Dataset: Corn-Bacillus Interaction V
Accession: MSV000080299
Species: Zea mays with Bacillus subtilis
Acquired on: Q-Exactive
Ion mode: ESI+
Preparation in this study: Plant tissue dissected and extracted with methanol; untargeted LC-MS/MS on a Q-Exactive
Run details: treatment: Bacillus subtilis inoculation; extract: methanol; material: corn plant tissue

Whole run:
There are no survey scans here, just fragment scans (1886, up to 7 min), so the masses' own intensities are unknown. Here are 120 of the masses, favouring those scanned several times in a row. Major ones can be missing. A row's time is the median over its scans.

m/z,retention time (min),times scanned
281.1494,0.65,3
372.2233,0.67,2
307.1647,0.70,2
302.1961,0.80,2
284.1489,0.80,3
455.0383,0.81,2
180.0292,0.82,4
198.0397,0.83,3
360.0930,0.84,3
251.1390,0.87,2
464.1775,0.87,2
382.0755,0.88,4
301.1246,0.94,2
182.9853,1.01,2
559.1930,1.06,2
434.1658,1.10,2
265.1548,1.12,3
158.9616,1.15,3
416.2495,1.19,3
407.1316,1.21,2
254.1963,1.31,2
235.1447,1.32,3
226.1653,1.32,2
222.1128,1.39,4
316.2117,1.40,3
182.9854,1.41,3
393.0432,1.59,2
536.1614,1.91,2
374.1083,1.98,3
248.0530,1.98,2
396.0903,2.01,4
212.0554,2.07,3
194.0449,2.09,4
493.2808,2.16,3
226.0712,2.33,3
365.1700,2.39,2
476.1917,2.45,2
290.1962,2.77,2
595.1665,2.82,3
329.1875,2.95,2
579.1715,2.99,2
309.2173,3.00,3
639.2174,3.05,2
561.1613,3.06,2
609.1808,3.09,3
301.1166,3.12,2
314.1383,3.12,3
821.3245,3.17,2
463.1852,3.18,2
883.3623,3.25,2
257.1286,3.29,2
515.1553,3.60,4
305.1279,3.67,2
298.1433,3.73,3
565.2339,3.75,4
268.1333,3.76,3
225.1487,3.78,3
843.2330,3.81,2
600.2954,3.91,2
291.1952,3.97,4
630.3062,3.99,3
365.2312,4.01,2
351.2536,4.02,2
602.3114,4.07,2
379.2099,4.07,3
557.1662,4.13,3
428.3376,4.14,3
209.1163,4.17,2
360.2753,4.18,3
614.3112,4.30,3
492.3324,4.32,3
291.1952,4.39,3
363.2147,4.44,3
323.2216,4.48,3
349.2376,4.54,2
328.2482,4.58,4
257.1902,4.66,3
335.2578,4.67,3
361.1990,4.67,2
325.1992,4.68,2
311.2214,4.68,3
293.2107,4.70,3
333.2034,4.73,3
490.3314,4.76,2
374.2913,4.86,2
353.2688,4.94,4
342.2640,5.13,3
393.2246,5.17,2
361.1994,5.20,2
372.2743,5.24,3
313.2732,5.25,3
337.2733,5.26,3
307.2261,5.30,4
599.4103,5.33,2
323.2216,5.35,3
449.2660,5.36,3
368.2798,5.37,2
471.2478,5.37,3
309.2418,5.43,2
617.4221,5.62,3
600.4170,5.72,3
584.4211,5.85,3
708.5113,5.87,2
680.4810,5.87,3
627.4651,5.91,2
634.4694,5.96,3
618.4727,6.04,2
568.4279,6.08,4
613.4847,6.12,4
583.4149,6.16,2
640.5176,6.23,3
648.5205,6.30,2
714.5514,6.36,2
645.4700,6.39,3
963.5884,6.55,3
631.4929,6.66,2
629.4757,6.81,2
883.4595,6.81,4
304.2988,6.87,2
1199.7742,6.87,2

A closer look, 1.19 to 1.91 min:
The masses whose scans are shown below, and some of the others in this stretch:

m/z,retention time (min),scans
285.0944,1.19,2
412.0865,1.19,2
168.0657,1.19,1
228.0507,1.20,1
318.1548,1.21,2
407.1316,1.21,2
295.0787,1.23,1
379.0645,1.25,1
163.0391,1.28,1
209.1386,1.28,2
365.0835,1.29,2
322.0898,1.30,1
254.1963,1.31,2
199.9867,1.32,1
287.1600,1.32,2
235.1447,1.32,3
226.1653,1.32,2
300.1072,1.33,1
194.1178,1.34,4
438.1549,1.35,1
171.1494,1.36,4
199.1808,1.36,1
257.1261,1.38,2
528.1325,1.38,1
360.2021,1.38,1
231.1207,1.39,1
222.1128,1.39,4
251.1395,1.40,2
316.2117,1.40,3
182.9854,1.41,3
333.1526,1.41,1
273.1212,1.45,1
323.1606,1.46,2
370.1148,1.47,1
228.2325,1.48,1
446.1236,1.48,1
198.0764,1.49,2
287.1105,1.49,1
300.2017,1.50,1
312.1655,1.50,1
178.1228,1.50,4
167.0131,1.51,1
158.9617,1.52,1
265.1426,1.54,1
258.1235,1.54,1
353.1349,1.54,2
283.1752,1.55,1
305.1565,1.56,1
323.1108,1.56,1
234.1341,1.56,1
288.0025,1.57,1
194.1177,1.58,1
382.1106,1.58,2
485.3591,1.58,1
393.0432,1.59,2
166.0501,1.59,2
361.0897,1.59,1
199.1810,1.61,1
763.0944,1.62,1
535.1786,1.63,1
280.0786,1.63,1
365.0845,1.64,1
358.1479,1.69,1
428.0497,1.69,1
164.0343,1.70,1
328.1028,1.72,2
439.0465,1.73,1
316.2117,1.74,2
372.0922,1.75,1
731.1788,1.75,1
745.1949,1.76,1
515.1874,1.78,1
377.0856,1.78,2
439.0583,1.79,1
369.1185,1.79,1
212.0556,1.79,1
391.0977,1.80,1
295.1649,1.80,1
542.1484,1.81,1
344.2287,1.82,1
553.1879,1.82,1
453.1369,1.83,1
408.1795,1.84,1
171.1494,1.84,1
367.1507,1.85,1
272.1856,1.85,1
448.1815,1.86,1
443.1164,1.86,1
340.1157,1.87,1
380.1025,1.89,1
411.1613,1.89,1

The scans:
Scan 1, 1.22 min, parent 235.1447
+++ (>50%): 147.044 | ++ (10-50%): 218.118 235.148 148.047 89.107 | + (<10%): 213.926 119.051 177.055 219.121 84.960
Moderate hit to Coumaroyl putrescin, c1cc(C=CC(=O)NCCCCN)ccc1O; C13H18N2O2 as [M+H]+. The formula is firmer than the structure.
Annotated peaks: 89.107: C4H13N2+; 147.044: C9H7O2+ (loss of C4H12N2); 218.118: C13H16NO2+ (loss of NH3)

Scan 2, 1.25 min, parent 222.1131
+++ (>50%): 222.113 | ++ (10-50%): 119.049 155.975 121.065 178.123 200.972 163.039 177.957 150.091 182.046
Composition C12H16NO3+; not identified further.
Annotated peaks: 119.049: C8H7O+; 121.065: C8H9O+; 150.091: C9H12NO+ (loss of C3H4O2); 163.039: C9H7O3+ (loss of C3H9N); 178.123: C11H16NO+ (loss of CO2); 222.113: C12H16NO3+ (precursor)

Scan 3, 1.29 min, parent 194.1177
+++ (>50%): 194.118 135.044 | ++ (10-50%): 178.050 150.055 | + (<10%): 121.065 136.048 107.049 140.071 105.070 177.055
Composition C11H16NO2+; not identified further.
Annotated peaks: 105.070: C8H9+ (loss of C3H7NO2); 107.049: C7H7O+ (loss of C4H9NO); 121.065: C8H9O+ (loss of C3H7NO); 135.044: C8H7O2+ (loss of C3H9N); 140.071: C7H10NO2+ (loss of C4H6); 150.055: C8H8NO2+ (loss of C3H8); 194.118: C11H16NO2+ (precursor)

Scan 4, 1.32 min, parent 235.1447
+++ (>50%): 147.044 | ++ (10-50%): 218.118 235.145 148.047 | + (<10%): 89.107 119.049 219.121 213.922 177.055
C13H18N2O2, [M+H]+: Coumaroyl putrescin or an isomer (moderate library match). NCCCCNC(=O)C=Cc1ccc(O)cc1.
Annotated peaks: 89.107: C4H13N2+; 119.049: C8H7O+; 147.044: C9H7O2+ (loss of C4H12N2); 218.118: C13H16NO2+ (loss of NH3); 235.145: C13H19N2O2+ (precursor)

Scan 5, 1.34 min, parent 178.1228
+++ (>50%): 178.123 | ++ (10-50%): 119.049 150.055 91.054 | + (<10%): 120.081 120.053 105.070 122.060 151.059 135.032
Composition C11H16NO+; not identified further.
Annotated peaks: 91.054: C7H7+ (loss of C4H9NO); 105.070: C8H9+ (loss of C3H7NO); 119.049: C8H7O+ (loss of C3H9N); 120.081: C8H10N+ (loss of C3H6O); 122.060: C7H8NO+ (loss of C4H8); 178.123: C11H16NO+ (precursor)

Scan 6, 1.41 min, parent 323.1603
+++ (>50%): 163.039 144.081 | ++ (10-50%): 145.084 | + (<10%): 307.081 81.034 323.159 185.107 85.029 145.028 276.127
C16H23N2O5+; most likely C16H22N2O5 as [M+H]+. No structure assigned.
Possible structures for C16H22N2O5 [M+H]+ (probability): OCC1OC(O)C(NCCc2c[nH]c3ccccc23)C(O)C1O (in silico) 0.09; O=CC(NCCc1c[nH]c2ccccc12)C(O)C(O)C(O)CO (in silico) 0.03; OCC1OC(NCCc2c[nH]c3ccccc23)C(O)C(O)C1O (in silico) 0.03; other 0.85
Annotated peaks: 81.034: C5H5O+; 85.029: C4H5O2+; 144.081: C10H10N+; 145.028: C9H5O2+; 163.039: C9H7O3+; 185.107: C12H13N2+; 323.159: C16H23N2O5+ (precursor)

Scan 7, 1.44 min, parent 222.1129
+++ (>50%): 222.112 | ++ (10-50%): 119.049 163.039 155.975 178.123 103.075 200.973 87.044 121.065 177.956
Composition C12H16NO3+; not identified further.
Annotated peaks: 87.044: C4H7O2+; 103.075: C5H11O2+; 119.049: C8H7O+; 121.065: C8H9O+; 163.039: C9H7O3+ (loss of C3H9N); 178.123: C11H16NO+ (loss of CO2); 222.112: C12H16NO3+ (precursor)

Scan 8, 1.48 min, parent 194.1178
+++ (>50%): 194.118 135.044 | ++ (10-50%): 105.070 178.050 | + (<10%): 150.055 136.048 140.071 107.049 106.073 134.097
Composition C11H16NO2+; not identified further.
Annotated peaks: 105.070: C8H9+ (loss of C3H7NO2); 107.049: C7H7O+ (loss of C4H9NO); 134.097: C9H12N+ (loss of C2H4O2); 135.044: C8H7O2+ (loss of C3H9N); 140.071: C7H10NO2+ (loss of C4H6); 150.055: C8H8NO2+ (loss of C3H8); 194.118: C11H16NO2+ (precursor)

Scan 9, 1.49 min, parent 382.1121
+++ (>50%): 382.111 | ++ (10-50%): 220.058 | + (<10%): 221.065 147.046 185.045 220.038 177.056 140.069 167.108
Ion formula probably C15H21NNaO9+.
Annotated peaks: 185.045: C8H9O5+; 220.058: C9H11NNaO4+; 221.065: C8H13O7+; 382.111: C15H21NNaO9+ (precursor)

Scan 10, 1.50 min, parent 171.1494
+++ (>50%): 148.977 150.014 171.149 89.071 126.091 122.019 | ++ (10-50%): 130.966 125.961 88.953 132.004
Ion formula probably C9H19N2O+. Possibly formed in the source. Much of the strong signal is not assigned to this ion.

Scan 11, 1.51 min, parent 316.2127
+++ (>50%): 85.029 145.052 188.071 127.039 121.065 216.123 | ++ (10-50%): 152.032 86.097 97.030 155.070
By mass alone: 127.039 C6H7O3+, 86.097 C5H12N+, 85.029 C4H5O2+. Possible markers: 86.097 (leucine or isoleucine immonium). No confident formula. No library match.

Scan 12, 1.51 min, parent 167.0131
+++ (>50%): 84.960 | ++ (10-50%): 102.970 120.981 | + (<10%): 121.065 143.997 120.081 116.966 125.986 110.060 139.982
Likely inorganic or metal-containing ion.

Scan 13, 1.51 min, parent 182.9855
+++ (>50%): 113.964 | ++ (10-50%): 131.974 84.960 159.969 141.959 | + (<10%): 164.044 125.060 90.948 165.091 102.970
Likely inorganic or metal-containing ion.

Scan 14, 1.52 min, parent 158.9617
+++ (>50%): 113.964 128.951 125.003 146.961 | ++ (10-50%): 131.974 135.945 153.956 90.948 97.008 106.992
Likely salt cluster ion.

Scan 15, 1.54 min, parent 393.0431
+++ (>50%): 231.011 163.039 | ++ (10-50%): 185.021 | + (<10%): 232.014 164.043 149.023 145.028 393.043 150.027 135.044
Tentatively 2-O-Caffeoylhydroxycitric acid, O=C(O)CC(O)(C(=O)O)C(OC(=O)C=Cc1ccc(O)c(O)c1)C(=O)O (C15H14O11, [M+Na]+).
Possible structures for C15H14O11 [M+Na]+ (probability): 2-O-Caffeoylhydroxycitric acid, O=C(O)CC(O)(C(=O)O)C(OC(=O)C=Cc1ccc(O)c(O)c1)C(=O)O 0.59; other 0.41
Annotated peaks: 135.044: C8H7O2+; 145.028: C9H5O2+; 149.023: C8H5O3+; 163.039: C9H7O3+; 185.021: C9H6NaO3+; 231.011: C6H8NaO8+; 393.043: C15H14NaO11+ (precursor)

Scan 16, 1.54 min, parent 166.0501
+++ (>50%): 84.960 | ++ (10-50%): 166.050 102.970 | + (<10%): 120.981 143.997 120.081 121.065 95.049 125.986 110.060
Likely calcium adduct ion: CaC2H12N3O3+.

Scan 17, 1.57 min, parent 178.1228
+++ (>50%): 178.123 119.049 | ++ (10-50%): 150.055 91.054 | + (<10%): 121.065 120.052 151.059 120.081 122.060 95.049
Composition C11H16NO+; not identified further.
Annotated peaks: 91.054: C7H7+ (loss of C4H9NO); 95.049: C6H7O+ (loss of C5H9N); 119.049: C8H7O+ (loss of C3H9N); 120.081: C8H10N+ (loss of C3H6O); 121.065: C8H9O+ (loss of C3H7N); 122.060: C7H8NO+ (loss of C4H8); 178.123: C11H16NO+ (precursor)

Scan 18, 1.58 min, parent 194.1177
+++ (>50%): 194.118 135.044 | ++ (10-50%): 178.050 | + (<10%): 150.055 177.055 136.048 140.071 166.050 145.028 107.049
C11H16NO2+; most likely C11H15NO2 as [M+H]+. No structure assigned.
Annotated peaks: 107.049: C7H7O+ (loss of C4H9NO); 135.044: C8H7O2+ (loss of C3H9N); 140.071: C7H10NO2+ (loss of C4H6); 150.055: C8H8NO2+ (loss of C3H8); 194.118: C11H16NO2+ (precursor)

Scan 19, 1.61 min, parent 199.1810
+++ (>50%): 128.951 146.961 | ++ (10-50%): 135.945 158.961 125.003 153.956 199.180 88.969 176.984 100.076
Ion formula probably C11H23N2O+. The call may need more than this one scan. Much of the strong signal is not assigned to this ion.

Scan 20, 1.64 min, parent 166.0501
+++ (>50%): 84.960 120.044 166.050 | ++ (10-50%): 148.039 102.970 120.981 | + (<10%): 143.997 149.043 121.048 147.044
Ion formula probably C8H8NO3+.

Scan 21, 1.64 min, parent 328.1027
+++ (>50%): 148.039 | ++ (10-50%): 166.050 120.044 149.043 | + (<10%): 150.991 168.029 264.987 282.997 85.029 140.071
C14H18NO8+; most likely C14H17NO8 as [M+H]+. No structure assigned.
Possible structures for C14H17NO8 [M+H]+ (probability): HBOA + O-Hex, O=C1Nc2ccccc2OC1OC1OC(CO)C(O)C(O)C1O 0.37; O=C1Oc2ccccc2NC1OC1OC(CO)C(O)C(O)C1O 0.11; other 0.52
Annotated peaks: 120.044: C7H6NO+; 148.039: C8H6NO2+; 166.050: C8H8NO3+; 168.029: C7H6NO4+

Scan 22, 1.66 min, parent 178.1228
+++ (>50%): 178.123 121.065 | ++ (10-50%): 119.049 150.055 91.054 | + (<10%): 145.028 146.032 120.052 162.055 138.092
Composition C11H16NO+; not identified further.
Annotated peaks: 91.054: C7H7+ (loss of C4H9NO); 119.049: C8H7O+ (loss of C3H9N); 121.065: C8H9O+ (loss of C3H7N); 138.092: C8H12NO+ (loss of C3H4); 178.123: C11H16NO+ (precursor)

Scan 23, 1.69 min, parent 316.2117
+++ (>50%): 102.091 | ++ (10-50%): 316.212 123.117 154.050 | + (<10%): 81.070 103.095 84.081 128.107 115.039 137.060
C16H30NO5+; most likely C16H29NO5 as [M+H]+. No structure assigned.
Possible structures for C16H29NO5 [M+H]+ (probability): COC(=O)CCC(=O)OCCN1C(C)(C)CC(O)CC1(C)C 0.11; CC1(C)CC(OC(=O)CCCC(=O)O)CC(C)(C)N1CCO (in silico) 0.03; COC(=O)CCC(=O)OC1CC(C)(C)N(CCO)C(C)(C)C1 (in silico) 0.03; other 0.83
Annotated peaks: 81.070: C6H9+; 84.081: C5H10N+; 102.091: C5H12NO+; 123.117: C9H15+; 154.050: C7H8NO3+; 316.212: C16H30NO5+ (precursor)

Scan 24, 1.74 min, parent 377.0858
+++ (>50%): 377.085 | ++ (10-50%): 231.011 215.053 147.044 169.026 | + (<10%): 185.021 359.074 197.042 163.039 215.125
Tentatively Chlorogenic Acid, O=C(C=Cc1ccc(O)c(O)c1)OC1CC(O)(C(=O)O)CC(O)C1O (C16H18O9, [M+Na]+).
Possible structures for C16H18O9 [M+Na]+ (probability): Chlorogenic Acid, O=C(C=Cc1ccc(O)c(O)c1)OC1CC(O)(C(=O)O)CC(O)C1O 0.60; Cryptochlorogenic acid, O=C(C=Cc1ccc(O)c(O)c1)OC1C(O)CC(O)(C(=O)O)CC1O 0.09; 1-Caffeoylquinic acid, O=C(C=Cc1ccc(O)c(O)c1)OC1(C(=O)O)CC(O)C(O)C(O)C1 0.03; other 0.28
Annotated peaks: 147.044: C9H7O2+; 163.039: C9H7O3+; 169.026: C9H6NaO2+; 185.021: C9H6NaO3+; 197.042: C7H10NaO5+; 215.053: C7H12NaO6+; 231.011: C6H8NaO8+; 359.074: C16H16NaO8+ (loss of H2O); 377.085: C16H18NaO9+ (precursor)

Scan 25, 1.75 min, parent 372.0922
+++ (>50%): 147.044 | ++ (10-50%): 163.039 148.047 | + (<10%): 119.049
Ion formula probably C15H18NO10+.
Annotated peaks: 119.049: C8H7O+; 147.044: C9H7O2+; 163.039: C9H7O3+

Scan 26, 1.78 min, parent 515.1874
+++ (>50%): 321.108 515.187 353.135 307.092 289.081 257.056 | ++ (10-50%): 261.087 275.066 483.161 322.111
Neutral losses: CH4O to 483.161, C6H10O5 to 353.135. Ranked ion formulas (unconfirmed): C23H35N2O7S2+ 0.13. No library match.

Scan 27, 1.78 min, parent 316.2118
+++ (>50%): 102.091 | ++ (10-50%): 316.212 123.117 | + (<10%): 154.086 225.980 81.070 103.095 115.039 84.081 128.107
C16H30NO5+; most likely C16H29NO5 as [M+H]+. No structure assigned.
Possible structures for C16H29NO5 [M+H]+ (probability): COC(=O)CCC(=O)OCCN1C(C)(C)CC(O)CC1(C)C 0.11; CC1(C)CC(OC(=O)CCCC(=O)O)CC(C)(C)N1CCO (in silico) 0.03; COC(=O)CCC(=O)OC1CC(C)(C)N(CCO)C(C)(C)C1 (in silico) 0.03; other 0.83
Annotated peaks: 81.070: C6H9+; 102.091: C5H12NO+; 115.039: C5H7O3+; 123.117: C9H15+; 154.086: C8H12NO2+; 316.212: C16H30NO5+ (precursor)

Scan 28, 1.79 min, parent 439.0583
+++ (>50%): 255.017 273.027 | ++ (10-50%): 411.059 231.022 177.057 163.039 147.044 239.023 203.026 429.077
Likely calcium adduct ion: CaC12H21N3O10S+.

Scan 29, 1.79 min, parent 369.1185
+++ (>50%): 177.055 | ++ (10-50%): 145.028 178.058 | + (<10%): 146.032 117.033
Ranked ion formulas (unconfirmed): C18H17N4O5+ 0.16. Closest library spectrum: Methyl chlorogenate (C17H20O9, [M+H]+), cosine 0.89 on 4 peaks; too weak to name it.

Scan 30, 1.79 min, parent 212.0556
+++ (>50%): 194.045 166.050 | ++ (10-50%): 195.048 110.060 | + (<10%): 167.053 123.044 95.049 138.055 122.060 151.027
Composition C9H10NO5+; not identified further. Class: Benzoxazines.
Annotated peaks: 95.049: C6H7O+; 110.060: C6H8NO+; 122.060: C7H8NO+ (loss of C2H2O4); 123.044: C7H7O2+ (loss of C2H3NO3); 138.055: C7H8NO2+ (loss of C2H2O3); 166.050: C8H8NO3+ (loss of CH2O2); 194.045: C9H8NO4+ (loss of H2O)

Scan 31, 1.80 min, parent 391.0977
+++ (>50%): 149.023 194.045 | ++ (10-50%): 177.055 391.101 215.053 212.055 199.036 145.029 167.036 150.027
Likely 3-O-Feruloylquinic acid, COc1cc(C=CC(=O)OC2CC(O)(C(=O)O)CC(O)C2O)ccc1O or a close isomer (C17H20O9, [M+Na]+).
Possible structures for C17H20O9 [M+Na]+ (probability): 3-O-Feruloylquinic acid, COc1cc(C=CC(=O)OC2CC(O)(C(=O)O)CC(O)C2O)ccc1O 0.35; 4-Feruloylquinic acid, COc1cc(C=CC(=O)OC2C(O)CC(O)(C(=O)O)CC2O)ccc1O 0.26; COc1ccc(C=CC(=O)OC2C(O)CC(O)(C(=O)O)CC2O)cc1O 0.04; other 0.35
Annotated peaks: 145.029: C9H5O2+; 149.023: C8H5O3+; 177.055: C10H9O3+; 199.036: C10H8NaO3+; 215.053: C7H12NaO6+; 391.101: C17H20NaO9+ (precursor)

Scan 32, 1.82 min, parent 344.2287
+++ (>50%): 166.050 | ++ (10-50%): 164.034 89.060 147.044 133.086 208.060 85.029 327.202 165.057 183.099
Ion formula probably C14H34NO8+.

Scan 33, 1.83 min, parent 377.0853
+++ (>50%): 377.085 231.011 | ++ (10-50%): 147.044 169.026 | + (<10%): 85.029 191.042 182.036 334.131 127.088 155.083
[M+Na]+ of C16H18O9; a weak lead is Chlorogenic Acid, O=C(C=Cc1ccc(O)c(O)c1)OC1CC(O)(C(=O)O)CC(O)C1O or something close to it. A better scan would help confirm this.
Possible structures for C16H18O9 [M+Na]+ (probability): Chlorogenic Acid, O=C(C=Cc1ccc(O)c(O)c1)OC1CC(O)(C(=O)O)CC(O)C1O 0.44; Cryptochlorogenic acid, O=C(C=Cc1ccc(O)c(O)c1)OC1C(O)CC(O)(C(=O)O)CC1O 0.10; 1-Caffeoylquinic acid, O=C(C=Cc1ccc(O)c(O)c1)OC1(C(=O)O)CC(O)C(O)C(O)C1 0.05; O=C(C=Cc1ccc(O)c(O)c1)OC1CC(O)C(C(=O)O)C(O)C1O 0.04; O=C(C=Cc1cccc(O)c1O)OC1C(O)CC(O)(C(=O)O)CC1O 0.03; other 0.34
Annotated peaks: 85.029: C4H5O2+; 147.044: C9H7O2+; 169.026: C9H6NaO2+; 231.011: C6H8NaO8+; 377.085: C16H18NaO9+ (precursor)

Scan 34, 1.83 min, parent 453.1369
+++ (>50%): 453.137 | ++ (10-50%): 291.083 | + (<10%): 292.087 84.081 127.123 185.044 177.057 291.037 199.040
Neutral losses: C6H10O5 to 291.083. By mass alone: 127.123 C7H15N2+, 84.081 C5H10N+. No confident formula. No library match.

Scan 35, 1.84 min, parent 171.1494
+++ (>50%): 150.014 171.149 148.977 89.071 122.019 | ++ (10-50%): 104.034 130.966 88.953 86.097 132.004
Ion formula probably C9H19N2O+. The call may need more than this one scan. Much of the strong signal is not assigned to this ion.

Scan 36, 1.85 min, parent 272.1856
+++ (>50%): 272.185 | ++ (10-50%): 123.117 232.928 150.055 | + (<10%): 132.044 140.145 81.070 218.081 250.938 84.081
Ion formula probably C14H26NO4+.

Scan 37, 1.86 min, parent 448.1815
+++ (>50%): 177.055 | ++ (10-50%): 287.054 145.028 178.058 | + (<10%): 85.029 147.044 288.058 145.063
Ion formula probably C19H30NO11+.
Possible structures for C19H26O11 [M+NH4]+ (probability): Regaloside F, COc1cc(C=CC(=O)OCC(O)COC2OC(CO)C(O)C(O)C2O)ccc1O 0.42; other 0.58
Annotated peaks: 85.029: C4H5O2+; 145.028: C9H5O2+; 177.055: C10H9O3+

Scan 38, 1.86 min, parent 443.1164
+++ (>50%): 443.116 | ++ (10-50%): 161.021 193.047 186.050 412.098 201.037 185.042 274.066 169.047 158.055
C17H24NaO12+; most likely C17H24O12 as [M+Na]+. No structure assigned.
Annotated peaks: 161.021: C7H6NaO3+; 169.047: C6H10NaO4+; 185.042: C6H10NaO5+; 193.047: C8H10NaO4+; 201.037: C6H10NaO6+; 412.098: C16H21NaO11+•; 443.116: C17H24NaO12+ (precursor)

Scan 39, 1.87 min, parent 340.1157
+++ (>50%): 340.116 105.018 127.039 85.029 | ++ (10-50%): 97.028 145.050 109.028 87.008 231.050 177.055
Ranked ion formulas (unconfirmed): C12H23NO8P+ 0.55. Assuming C12H23NO8P+: fragments: 177.055 C10H9O3+, 145.050 C6H9O4+, 127.039 C6H7O3+, 109.028 C6H5O2+, 105.018 C3H5O4+, 97.028 C5H5O2+, 87.008 C3H3O3+, 85.029 C4H5O2+. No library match.

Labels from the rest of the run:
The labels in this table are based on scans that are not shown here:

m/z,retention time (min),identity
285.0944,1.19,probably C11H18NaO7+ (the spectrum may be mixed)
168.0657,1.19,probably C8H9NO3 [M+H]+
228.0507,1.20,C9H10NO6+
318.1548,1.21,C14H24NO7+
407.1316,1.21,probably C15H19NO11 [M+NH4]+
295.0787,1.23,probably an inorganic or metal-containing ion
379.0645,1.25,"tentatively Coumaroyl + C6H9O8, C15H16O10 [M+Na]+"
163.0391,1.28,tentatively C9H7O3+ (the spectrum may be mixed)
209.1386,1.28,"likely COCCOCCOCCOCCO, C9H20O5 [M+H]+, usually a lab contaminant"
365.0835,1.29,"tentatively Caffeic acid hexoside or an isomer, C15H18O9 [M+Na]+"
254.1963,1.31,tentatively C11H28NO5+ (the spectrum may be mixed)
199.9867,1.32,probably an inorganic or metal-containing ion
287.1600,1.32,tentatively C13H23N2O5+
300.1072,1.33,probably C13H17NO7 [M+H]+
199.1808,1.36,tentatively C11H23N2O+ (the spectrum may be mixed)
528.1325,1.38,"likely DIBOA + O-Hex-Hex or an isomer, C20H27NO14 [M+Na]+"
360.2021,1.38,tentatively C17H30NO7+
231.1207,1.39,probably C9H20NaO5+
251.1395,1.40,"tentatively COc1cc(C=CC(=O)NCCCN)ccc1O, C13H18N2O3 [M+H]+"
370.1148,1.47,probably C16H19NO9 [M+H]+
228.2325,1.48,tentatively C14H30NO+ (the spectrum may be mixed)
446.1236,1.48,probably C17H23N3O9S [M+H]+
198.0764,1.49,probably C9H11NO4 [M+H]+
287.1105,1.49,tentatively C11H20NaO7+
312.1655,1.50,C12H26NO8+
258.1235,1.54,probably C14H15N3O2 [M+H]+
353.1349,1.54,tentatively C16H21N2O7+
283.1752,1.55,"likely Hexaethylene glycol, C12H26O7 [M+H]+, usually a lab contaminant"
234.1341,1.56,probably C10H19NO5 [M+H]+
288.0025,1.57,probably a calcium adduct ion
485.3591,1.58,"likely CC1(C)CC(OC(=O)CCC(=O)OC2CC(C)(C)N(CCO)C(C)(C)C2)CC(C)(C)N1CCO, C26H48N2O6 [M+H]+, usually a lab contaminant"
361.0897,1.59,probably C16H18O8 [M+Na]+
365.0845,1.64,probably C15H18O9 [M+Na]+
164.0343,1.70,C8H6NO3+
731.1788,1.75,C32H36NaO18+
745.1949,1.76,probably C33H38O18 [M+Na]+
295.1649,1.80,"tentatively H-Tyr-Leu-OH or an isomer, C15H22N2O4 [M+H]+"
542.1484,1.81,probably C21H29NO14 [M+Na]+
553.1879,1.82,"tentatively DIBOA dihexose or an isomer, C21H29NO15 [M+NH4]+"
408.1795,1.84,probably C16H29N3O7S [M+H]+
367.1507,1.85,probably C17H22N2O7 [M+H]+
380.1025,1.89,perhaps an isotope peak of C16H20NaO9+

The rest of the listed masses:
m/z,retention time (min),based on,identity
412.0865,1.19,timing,probably [M+Na]+ of the molecule that gives 407.1316 (C15H19NO11)
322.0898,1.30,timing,probably [M+Na]+ of the molecule that gives 300.1072 (C13H17NO7)
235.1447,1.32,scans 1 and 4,"tentatively Coumaroyl putrescin or an isomer, C13H18N2O2 [M+H]+"
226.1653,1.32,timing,"probably [M+NH4]+ of the molecule that gives 209.1386 (likely COCCOCCOCCOCCO), usually a lab contaminant"
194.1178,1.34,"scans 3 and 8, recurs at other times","C11H16NO2+ (perhaps background, or a peak's tail)"
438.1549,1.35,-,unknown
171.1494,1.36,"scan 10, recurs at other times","tentatively C9H19N2O+ (the spectrum may be mixed) (perhaps background, or a peak's tail)"
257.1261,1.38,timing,probably [M+Na]+ of the molecule that gives 235.1447 (tentatively Coumaroyl putrescin or an isomer)
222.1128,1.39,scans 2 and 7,C12H16NO3+
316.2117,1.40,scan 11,unknown
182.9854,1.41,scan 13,probably an inorganic or metal-containing ion
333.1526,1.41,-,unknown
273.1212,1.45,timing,probably [M+Na]+ of the molecule that gives 251.1395 (tentatively COc1cc(C=CC(=O)NCCCN)ccc1O)
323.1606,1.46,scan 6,probably C16H22N2O5 [M+H]+
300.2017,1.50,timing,"probably [M+NH4]+ of the molecule that gives 283.1752 (likely Hexaethylene glycol), usually a lab contaminant"
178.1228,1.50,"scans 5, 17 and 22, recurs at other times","C11H16NO+ (perhaps background, or a peak's tail)"
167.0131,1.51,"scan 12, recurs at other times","probably an inorganic or metal-containing ion (perhaps background, or a peak's tail)"
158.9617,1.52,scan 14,probably a salt cluster ion
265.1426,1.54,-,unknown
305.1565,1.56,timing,"probably [M+Na]+ of the molecule that gives 283.1752 (likely Hexaethylene glycol), usually a lab contaminant"
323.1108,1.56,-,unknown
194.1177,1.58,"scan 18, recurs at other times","probably C11H15NO2 [M+H]+ (perhaps background, or a peak's tail)"
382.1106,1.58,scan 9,tentatively C15H21NNaO9+
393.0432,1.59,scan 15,"tentatively 2-O-Caffeoylhydroxycitric acid, C15H14O11 [M+Na]+"
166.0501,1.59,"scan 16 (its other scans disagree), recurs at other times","probably a calcium adduct ion (perhaps background, or a peak's tail)"
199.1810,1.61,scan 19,tentatively C11H23N2O+ (the spectrum may be mixed)
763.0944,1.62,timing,probably [2M+Na]+ of the molecule that gives 393.0432 (tentatively 2-O-Caffeoylhydroxycitric acid)
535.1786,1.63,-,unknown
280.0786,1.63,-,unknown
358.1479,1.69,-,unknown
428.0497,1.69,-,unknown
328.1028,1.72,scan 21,probably C14H17NO8 [M+H]+
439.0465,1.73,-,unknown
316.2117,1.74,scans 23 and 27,probably C16H29NO5 [M+H]+
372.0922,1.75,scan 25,tentatively C15H18NO10+
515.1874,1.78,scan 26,unknown
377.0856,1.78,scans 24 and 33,"tentatively Chlorogenic Acid, C16H18O9 [M+Na]+"
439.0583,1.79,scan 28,probably a calcium adduct ion
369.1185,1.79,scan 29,unknown
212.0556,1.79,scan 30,C9H10NO5+
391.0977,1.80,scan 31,"likely 3-O-Feruloylquinic acid or an isomer, C17H20O9 [M+Na]+"
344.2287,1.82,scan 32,tentatively C14H34NO8+
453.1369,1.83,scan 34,unknown
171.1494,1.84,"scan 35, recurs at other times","tentatively C9H19N2O+ (the spectrum may be mixed) (perhaps background, or a peak's tail)"
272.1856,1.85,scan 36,tentatively C14H26NO4+
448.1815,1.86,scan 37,tentatively C19H30NO11+
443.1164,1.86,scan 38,probably C17H24O12 [M+Na]+
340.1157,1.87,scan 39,unknown
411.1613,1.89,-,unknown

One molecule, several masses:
- At 1.21 min, 2 masses probably come from one molecule, C15H19NO11: 407.1316 [M+NH4]+ and 412.0865 [M+Na]+.
- At 1.28 min, 2 masses probably come from one molecule, likely COCCOCCOCCOCCO (C9H20O5), usually a lab contaminant: 209.1386 [M+H]+ and 226.1653 [M+NH4]+.
- At 1.32 min, 2 masses probably come from one molecule, tentatively Coumaroyl putrescin or an isomer (C13H18N2O2): 235.1447 [M+H]+ and 257.1261 [M+Na]+.
- At 1.33 min, 2 masses probably come from one molecule, C13H17NO7: 300.1072 [M+H]+ and 322.0898 [M+Na]+.
- At 1.40 min, 2 masses probably come from one molecule, tentatively COc1cc(C=CC(=O)NCCCN)ccc1O (C13H18N2O3): 251.1395 [M+H]+ and 273.1212 [M+Na]+.
- At 1.55 min, 3 masses probably come from one molecule, likely Hexaethylene glycol (C12H26O7), usually a lab contaminant: 283.1752 [M+H]+, 305.1565 [M+Na]+ and 300.2017 [M+NH4]+.
- At 1.59 min, 2 masses probably come from one molecule, tentatively 2-O-Caffeoylhydroxycitric acid (C15H14O11): 393.0432 [M+Na]+ and 763.0944 [2M+Na]+.